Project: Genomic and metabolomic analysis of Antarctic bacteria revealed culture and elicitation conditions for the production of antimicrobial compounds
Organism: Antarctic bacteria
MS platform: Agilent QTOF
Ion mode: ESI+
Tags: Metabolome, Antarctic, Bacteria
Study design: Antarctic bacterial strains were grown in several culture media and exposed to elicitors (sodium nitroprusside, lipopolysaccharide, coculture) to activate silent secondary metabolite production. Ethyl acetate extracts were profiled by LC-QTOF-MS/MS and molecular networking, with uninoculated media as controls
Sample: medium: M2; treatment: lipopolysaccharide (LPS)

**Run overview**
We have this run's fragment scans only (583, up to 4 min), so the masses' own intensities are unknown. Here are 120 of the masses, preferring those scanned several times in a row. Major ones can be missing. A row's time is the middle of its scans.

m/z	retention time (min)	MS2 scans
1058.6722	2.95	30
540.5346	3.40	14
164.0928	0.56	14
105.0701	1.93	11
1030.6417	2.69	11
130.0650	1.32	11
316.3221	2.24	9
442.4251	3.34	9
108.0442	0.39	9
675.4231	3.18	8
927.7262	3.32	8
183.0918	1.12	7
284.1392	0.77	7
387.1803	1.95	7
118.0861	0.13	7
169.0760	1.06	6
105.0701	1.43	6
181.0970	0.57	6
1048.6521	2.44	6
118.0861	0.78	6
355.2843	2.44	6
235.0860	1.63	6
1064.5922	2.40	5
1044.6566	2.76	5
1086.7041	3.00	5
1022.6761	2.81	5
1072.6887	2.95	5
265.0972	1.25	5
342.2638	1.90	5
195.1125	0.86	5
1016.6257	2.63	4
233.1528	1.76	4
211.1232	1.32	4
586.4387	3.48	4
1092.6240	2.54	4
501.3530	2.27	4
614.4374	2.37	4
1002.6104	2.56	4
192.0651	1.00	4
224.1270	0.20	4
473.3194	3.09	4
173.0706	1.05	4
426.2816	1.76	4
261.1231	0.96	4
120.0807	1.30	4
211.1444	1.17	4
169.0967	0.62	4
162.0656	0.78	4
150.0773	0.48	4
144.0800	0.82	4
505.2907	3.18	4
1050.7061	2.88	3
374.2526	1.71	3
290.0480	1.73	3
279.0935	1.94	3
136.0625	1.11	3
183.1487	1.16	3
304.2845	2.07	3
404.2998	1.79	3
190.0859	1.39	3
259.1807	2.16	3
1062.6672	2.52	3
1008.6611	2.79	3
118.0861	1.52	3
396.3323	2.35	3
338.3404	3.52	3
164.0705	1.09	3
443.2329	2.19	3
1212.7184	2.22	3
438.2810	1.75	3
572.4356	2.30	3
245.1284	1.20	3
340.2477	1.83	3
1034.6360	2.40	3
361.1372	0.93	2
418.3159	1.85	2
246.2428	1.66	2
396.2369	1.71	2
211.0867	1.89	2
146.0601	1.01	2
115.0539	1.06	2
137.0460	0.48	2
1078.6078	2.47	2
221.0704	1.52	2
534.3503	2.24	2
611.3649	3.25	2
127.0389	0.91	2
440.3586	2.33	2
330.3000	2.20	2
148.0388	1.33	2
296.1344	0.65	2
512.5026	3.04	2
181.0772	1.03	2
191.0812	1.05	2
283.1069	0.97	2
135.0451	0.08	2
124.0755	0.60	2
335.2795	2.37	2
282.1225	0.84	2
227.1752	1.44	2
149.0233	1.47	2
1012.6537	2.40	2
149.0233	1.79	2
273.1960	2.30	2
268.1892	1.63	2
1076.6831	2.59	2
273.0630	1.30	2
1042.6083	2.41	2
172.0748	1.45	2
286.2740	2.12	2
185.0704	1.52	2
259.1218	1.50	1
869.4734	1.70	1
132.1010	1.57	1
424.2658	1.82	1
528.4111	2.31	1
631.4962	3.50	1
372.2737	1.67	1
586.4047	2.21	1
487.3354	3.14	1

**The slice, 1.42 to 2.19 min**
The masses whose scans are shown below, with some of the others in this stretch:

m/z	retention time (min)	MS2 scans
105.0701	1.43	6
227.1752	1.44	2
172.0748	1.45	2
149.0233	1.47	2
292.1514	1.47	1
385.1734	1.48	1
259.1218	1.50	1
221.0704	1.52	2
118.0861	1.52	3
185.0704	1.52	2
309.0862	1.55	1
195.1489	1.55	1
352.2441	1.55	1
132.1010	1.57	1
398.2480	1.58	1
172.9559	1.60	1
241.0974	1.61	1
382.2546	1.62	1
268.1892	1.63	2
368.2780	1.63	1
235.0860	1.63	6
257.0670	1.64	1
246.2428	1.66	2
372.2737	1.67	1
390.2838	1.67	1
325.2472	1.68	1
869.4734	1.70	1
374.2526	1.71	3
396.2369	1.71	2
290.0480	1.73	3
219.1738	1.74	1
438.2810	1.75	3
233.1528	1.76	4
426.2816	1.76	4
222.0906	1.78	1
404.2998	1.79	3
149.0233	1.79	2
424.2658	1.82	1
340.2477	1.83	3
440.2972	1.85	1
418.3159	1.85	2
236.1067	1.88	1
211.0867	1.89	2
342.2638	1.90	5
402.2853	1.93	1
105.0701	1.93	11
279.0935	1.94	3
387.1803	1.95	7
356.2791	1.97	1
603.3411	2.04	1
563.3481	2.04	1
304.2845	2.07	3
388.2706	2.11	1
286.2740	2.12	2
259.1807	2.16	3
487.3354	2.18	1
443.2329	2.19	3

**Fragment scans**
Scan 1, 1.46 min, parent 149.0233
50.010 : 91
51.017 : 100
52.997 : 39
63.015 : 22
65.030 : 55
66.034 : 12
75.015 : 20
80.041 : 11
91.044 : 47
Tentative composition C8H5O3+. Some main peaks are unassigned, so the spectrum may be mixed.

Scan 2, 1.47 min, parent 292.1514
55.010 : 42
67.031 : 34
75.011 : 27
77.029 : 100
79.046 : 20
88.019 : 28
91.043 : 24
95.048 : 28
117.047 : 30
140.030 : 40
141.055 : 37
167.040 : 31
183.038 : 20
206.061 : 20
Tentative composition C16H22NO4+. This scan alone may not settle the call. Some main peaks are unassigned, so the spectrum may be mixed.

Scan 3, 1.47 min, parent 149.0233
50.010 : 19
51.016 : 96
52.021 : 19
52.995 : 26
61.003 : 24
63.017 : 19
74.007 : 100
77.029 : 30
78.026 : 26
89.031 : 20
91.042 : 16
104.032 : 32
Tentative composition C8H5O3+. This scan alone may not settle the call. Some main peaks are unassigned, so the spectrum may be mixed.

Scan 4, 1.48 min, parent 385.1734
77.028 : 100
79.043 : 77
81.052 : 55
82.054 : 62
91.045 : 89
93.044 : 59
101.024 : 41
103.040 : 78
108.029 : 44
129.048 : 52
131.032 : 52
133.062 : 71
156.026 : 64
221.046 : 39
Tentative composition C21H25N2O5+. Another ion of the same compound would help confirm this.

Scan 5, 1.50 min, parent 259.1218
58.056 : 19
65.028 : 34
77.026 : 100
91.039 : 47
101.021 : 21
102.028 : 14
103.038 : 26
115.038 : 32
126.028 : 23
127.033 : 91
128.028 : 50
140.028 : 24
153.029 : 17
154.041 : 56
The ion is C18H15N2+. This scan alone may not settle the call. Some main peaks are unassigned, so the spectrum may be mixed.

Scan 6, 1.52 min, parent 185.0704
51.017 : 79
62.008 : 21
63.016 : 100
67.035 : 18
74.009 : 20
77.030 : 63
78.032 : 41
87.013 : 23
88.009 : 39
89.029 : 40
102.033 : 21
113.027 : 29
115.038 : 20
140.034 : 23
Tentative composition C11H9N2O+. This scan alone may not settle the call. Some main peaks are unassigned, so the spectrum may be mixed.

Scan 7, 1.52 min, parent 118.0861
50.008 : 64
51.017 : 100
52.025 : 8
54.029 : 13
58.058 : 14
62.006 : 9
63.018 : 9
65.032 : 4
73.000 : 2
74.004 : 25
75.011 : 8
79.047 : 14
The ion is C5H12NO2+. This scan alone may not settle the call. Some main peaks are unassigned, so the spectrum may be mixed.

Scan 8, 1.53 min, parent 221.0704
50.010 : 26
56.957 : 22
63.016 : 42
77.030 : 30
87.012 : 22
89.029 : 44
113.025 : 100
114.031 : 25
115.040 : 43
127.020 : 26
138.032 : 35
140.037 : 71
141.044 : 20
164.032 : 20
The ion is C14H9N2O+. This scan alone may not settle the call. Some main peaks are unassigned, so the spectrum may be mixed.

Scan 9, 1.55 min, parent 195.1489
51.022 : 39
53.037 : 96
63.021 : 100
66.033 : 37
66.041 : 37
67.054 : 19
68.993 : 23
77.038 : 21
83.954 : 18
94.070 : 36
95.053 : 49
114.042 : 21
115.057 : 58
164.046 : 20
Tentative composition C11H19N2O+. Some main peaks are unassigned, so the spectrum may be mixed.

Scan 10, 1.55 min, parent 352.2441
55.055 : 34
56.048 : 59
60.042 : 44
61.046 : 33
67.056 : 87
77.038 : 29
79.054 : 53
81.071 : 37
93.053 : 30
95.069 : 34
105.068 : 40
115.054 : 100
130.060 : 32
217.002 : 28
Tentative composition C20H34NO4+. (p = 0.69).
Assigned peaks:
115.054 C9H7+
93.053 C3H9O3+
81.071 C6H9+
79.054 C6H7+
77.038 C6H5+
67.056 C5H7+
56.048 C3H6N+
55.055 C4H7+

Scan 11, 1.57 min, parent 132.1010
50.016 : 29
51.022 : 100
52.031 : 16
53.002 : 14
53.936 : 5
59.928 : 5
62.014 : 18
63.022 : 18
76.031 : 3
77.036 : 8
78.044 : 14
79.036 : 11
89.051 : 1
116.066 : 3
The ion is C6H14NO2+. This scan alone may not settle the call. (p = 0.91).
Assigned peaks:
63.022 C5H3+
53.002 C3HO+
51.022 C4H3+

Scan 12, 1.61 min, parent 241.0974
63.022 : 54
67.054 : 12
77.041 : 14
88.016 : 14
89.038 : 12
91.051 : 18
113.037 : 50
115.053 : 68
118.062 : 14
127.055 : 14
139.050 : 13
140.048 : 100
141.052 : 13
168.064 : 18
Tentative composition C14H13N2O2+. This scan alone may not settle the call. (p = 0.68).
Assigned peaks:
140.048 C10H6N+
139.050 C6H7N2O2+
127.055 C10H7+
115.053 C9H7+
113.037 C9H5+
91.051 C2H7N2O2+
89.038 C7H5+
67.054 C5H7+
63.022 C5H3+
Chance of each structure for C14H12N2O2 [M+H]+:
0.21 CCOC(=O)c1cc2c(cn1)[nH]c1ccccc12
0.03 ethyl (E)-2-cyano-3-(1H-indol-3-yl)prop-2-enoate, CCOC(=O)C(C#N)=Cc1c[nH]c2ccccc12
0.76 other

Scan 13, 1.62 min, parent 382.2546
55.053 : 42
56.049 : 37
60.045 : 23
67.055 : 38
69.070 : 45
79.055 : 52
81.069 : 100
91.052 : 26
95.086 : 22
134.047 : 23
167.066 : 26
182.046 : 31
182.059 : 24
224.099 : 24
Small ions: 95.086 C7H11+, 79.055 C6H7+, 69.070 C5H9+, 67.055 C5H7+, 60.045 C2H6NO+, 56.049 C3H6N+, 55.053 C4H7+. Formula: undetermined. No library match.

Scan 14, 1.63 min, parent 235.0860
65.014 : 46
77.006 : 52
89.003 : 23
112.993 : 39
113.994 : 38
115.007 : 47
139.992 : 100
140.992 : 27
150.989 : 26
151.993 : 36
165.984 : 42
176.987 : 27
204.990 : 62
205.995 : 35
The ion is C15H11N2O+. This scan alone may not settle the call. Some main peaks are unassigned, so the spectrum may be mixed.

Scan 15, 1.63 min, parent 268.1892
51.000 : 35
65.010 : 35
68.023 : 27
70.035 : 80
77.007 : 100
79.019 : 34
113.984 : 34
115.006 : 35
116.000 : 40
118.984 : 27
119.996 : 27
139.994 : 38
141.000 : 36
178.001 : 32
Tentative composition C15H26NO3+. This scan alone may not settle the call. Some main peaks are unassigned, so the spectrum may be mixed.

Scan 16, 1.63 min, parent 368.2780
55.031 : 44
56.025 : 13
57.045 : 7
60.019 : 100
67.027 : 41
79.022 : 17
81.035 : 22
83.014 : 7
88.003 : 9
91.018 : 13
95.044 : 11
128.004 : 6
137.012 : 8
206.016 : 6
Tentative composition C21H38NO4+. This scan alone may not settle the call.

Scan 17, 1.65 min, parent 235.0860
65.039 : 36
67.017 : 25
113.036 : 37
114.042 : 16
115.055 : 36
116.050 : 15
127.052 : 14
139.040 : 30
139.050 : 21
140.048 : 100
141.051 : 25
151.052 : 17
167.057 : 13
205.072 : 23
C15H11N2O+; most likely C15H10N2O as [M+H]+. No structure assigned. (p = 0.91).
Assigned peaks:
151.052 C12H7+ (loss of C3H4N2O)
140.048 C10H6N+ (loss of C5H5NO)
127.052 C10H7+
116.050 C8H6N+
115.055 C9H7+
67.017 C4H3O+
65.039 C5H5+
Chance of each structure for C15H10N2O [M+H]+:
0.17 Cc1cc(=O)c2nccc3c4ccccc4n1c23
0.83 other

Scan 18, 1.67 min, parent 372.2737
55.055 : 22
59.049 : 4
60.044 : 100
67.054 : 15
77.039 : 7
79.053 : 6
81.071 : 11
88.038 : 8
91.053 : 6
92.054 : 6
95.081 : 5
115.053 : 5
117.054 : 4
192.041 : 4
Tentative composition C20H38NO5+. (p = 0.87).
Assigned peaks:
117.054 C5H9O3+
115.053 C9H7+
91.053 C7H7+
88.038 C3H6NO2+
81.071 C6H9+
79.053 C6H7+
77.039 C6H5+
67.054 C5H7+
60.044 C2H6NO+
59.049 C3H7O+
55.055 C4H7+

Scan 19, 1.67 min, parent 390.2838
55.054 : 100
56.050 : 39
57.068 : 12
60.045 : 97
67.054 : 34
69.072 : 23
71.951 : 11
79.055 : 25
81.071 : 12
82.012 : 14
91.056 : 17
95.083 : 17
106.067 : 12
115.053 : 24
Tentative composition C20H40NO6+. Another ion of the same compound would help confirm this. (p = 0.73).
Assigned peaks:
115.053 C9H7+
81.071 C6H9+
79.055 C6H7+
67.054 C5H7+
60.045 C2H6NO+
57.068 C4H9+
56.050 C3H6N+
55.054 C4H7+

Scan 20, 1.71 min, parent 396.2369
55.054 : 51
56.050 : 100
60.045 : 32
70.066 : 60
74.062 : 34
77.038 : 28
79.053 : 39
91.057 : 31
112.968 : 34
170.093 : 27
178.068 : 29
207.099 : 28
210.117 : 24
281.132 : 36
C19H35NNaO6+; most likely C19H35NO6 as [M+Na]+. No structure assigned. Another ion of the same compound would help confirm this. (p = 0.85).
Assigned peaks:
79.053 C6H7+
77.038 C6H5+
70.066 C4H8N+
60.045 C2H6NO+
56.050 C3H6N+
55.054 C4H7+

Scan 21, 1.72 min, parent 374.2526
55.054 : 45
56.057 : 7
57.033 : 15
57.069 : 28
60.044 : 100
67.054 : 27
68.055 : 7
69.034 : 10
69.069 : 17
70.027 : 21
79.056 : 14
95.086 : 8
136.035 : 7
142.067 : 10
Comes out with scan 20, and together they fit one molecule, C19H35NO6, as [M+Na]+ there and [M+H]+ here. So this ion is probably C19H36NO6+.
Assigned peaks:
95.086 C7H11+
79.056 C6H7+
70.027 C3H4NO+
69.069 C5H9+
69.034 C4H5O+
67.054 C5H7+
60.044 C2H6NO+
57.069 C4H9+
57.033 C3H5O+
55.054 C4H7+

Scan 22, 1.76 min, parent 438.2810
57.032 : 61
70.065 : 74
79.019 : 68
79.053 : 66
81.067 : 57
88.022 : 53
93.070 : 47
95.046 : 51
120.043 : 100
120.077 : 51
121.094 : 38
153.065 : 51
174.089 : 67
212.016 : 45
Small ions: 93.070 C7H9+, 70.065 C4H8N+, 57.032 C3H5O+. Formula: undetermined. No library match.

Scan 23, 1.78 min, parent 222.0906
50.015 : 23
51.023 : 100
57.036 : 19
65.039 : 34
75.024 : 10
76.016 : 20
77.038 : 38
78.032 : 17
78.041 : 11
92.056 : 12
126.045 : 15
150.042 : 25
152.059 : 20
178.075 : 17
Tentative composition C15H12NO+. (p = 0.69).
Assigned peaks:
78.032 C5H4N+
77.038 C6H5+
65.039 C5H5+
51.023 C4H3+
Chance of each structure for C15H11NO [M+H]+:
0.32 2,5-Diphenyloxazole, c1ccc(-c2cnc(-c3ccccc3)o2)cc1
0.68 other

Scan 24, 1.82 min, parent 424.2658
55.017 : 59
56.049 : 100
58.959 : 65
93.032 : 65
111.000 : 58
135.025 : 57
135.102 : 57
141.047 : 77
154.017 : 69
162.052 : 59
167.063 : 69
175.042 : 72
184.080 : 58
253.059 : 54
Small ions: 56.049 C3H6N+, 55.017 C3H3O+. Formula: undetermined. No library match.

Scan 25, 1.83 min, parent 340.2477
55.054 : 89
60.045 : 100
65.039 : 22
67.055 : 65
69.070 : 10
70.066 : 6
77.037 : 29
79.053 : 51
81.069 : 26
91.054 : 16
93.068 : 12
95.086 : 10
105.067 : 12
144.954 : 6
C19H34NO4+; most likely C19H33NO4 as [M+H]+. No structure assigned. (p = 0.76).
Assigned peaks:
95.086 C7H11+
93.068 C7H9+
91.054 C7H7+
81.069 C6H9+
79.053 C6H7+
77.037 C6H5+
70.066 C4H8N+
69.070 C5H9+
67.055 C5H7+
65.039 C5H5+
60.045 C2H6NO+
55.054 C4H7+

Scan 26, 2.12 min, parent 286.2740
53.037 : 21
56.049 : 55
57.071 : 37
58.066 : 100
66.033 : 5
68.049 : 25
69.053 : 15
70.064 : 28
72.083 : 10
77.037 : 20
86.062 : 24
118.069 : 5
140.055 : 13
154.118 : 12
The ion is C17H36NO2+. (p = 1.00).
Assigned peaks:
77.037 C6H5+
70.064 C4H8N+
68.049 C4H6N+
66.033 C4H4N+
58.066 C3H8N+
57.071 C4H9+
56.049 C3H6N+

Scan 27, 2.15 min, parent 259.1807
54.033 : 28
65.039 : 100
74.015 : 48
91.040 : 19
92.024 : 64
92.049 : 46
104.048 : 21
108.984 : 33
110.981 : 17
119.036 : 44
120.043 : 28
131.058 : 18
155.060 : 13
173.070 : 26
C16H23N2O+; most likely C16H22N2O as [M+H]+. No structure assigned. (p = 0.77).
Assigned peaks:
173.070 C10H9N2O+ (loss of C6H14)
120.043 C7H6NO+
104.048 C7H6N+
92.049 C6H6N+
65.039 C5H5+
54.033 C3H4N+
Chance of each structure for C16H22N2O [M+H]+:
0.10 2-octyl-3H-quinazolin-4-one, CCCCCCCCc1nc2ccccc2c(=O)[nH]1
0.03 CCCCCC(CC)c1nc(O)c2ccccc2n1 (in silico)
0.87 other

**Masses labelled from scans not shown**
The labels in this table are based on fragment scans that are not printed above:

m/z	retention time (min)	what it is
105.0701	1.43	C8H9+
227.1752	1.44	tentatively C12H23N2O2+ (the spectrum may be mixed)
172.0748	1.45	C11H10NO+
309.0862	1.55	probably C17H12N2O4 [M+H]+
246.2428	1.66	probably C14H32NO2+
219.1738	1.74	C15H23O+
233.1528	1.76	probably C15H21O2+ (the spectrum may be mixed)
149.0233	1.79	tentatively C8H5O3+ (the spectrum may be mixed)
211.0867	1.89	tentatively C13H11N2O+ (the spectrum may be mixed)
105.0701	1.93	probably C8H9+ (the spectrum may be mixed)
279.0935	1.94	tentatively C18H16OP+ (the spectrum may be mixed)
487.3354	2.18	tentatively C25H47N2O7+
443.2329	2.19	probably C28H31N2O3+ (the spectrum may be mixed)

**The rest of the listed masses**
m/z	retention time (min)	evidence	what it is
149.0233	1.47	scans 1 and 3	tentatively C8H5O3+ (the spectrum may be mixed)
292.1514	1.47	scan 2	tentatively C16H22NO4+ (the spectrum may be mixed)
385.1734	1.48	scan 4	tentatively C21H25N2O5+
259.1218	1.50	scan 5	probably C18H15N2+ (the spectrum may be mixed)
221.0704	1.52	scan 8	probably C14H9N2O+ (the spectrum may be mixed)
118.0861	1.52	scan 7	probably C5H12NO2+ (the spectrum may be mixed)
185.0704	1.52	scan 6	tentatively C11H9N2O+ (the spectrum may be mixed)
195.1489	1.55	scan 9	tentatively C11H19N2O+ (the spectrum may be mixed)
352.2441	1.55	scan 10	tentatively C20H34NO4+
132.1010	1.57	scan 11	probably C6H14NO2+
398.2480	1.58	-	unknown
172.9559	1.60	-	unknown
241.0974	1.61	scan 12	tentatively C14H13N2O2+
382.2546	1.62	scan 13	unknown
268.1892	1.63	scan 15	tentatively C15H26NO3+ (the spectrum may be mixed)
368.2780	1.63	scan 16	tentatively C21H38NO4+
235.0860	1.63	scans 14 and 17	probably C15H10N2O [M+H]+
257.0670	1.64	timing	probably [M+Na]+ of the molecule that gives 235.0860 (C15H10N2O)
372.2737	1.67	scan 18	tentatively C20H38NO5+
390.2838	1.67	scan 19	tentatively C20H40NO6+
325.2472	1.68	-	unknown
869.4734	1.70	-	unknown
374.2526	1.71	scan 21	probably C19H35NO6 [M+H]+
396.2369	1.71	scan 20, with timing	probably [M+Na]+ of the molecule that gives 374.2526 (C19H35NO6)
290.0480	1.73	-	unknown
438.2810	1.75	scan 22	unknown
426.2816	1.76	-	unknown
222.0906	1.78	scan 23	tentatively C15H12NO+
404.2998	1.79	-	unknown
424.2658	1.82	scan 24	unknown
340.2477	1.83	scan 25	probably C19H33NO4 [M+H]+
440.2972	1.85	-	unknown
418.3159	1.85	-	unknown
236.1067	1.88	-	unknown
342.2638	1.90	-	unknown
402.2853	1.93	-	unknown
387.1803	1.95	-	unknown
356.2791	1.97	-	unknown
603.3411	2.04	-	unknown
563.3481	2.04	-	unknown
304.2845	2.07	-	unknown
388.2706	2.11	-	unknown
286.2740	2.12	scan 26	C17H36NO2+
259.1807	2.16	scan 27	probably C16H22N2O [M+H]+

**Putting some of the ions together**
- At 1.63 min, 2 masses probably come from one molecule, C15H10N2O: 235.0860 [M+H]+ and 257.0670 [M+Na]+.
- At 1.71 min, 2 masses probably come from one molecule, C19H35NO6: 374.2526 [M+H]+ and 396.2369 [M+Na]+.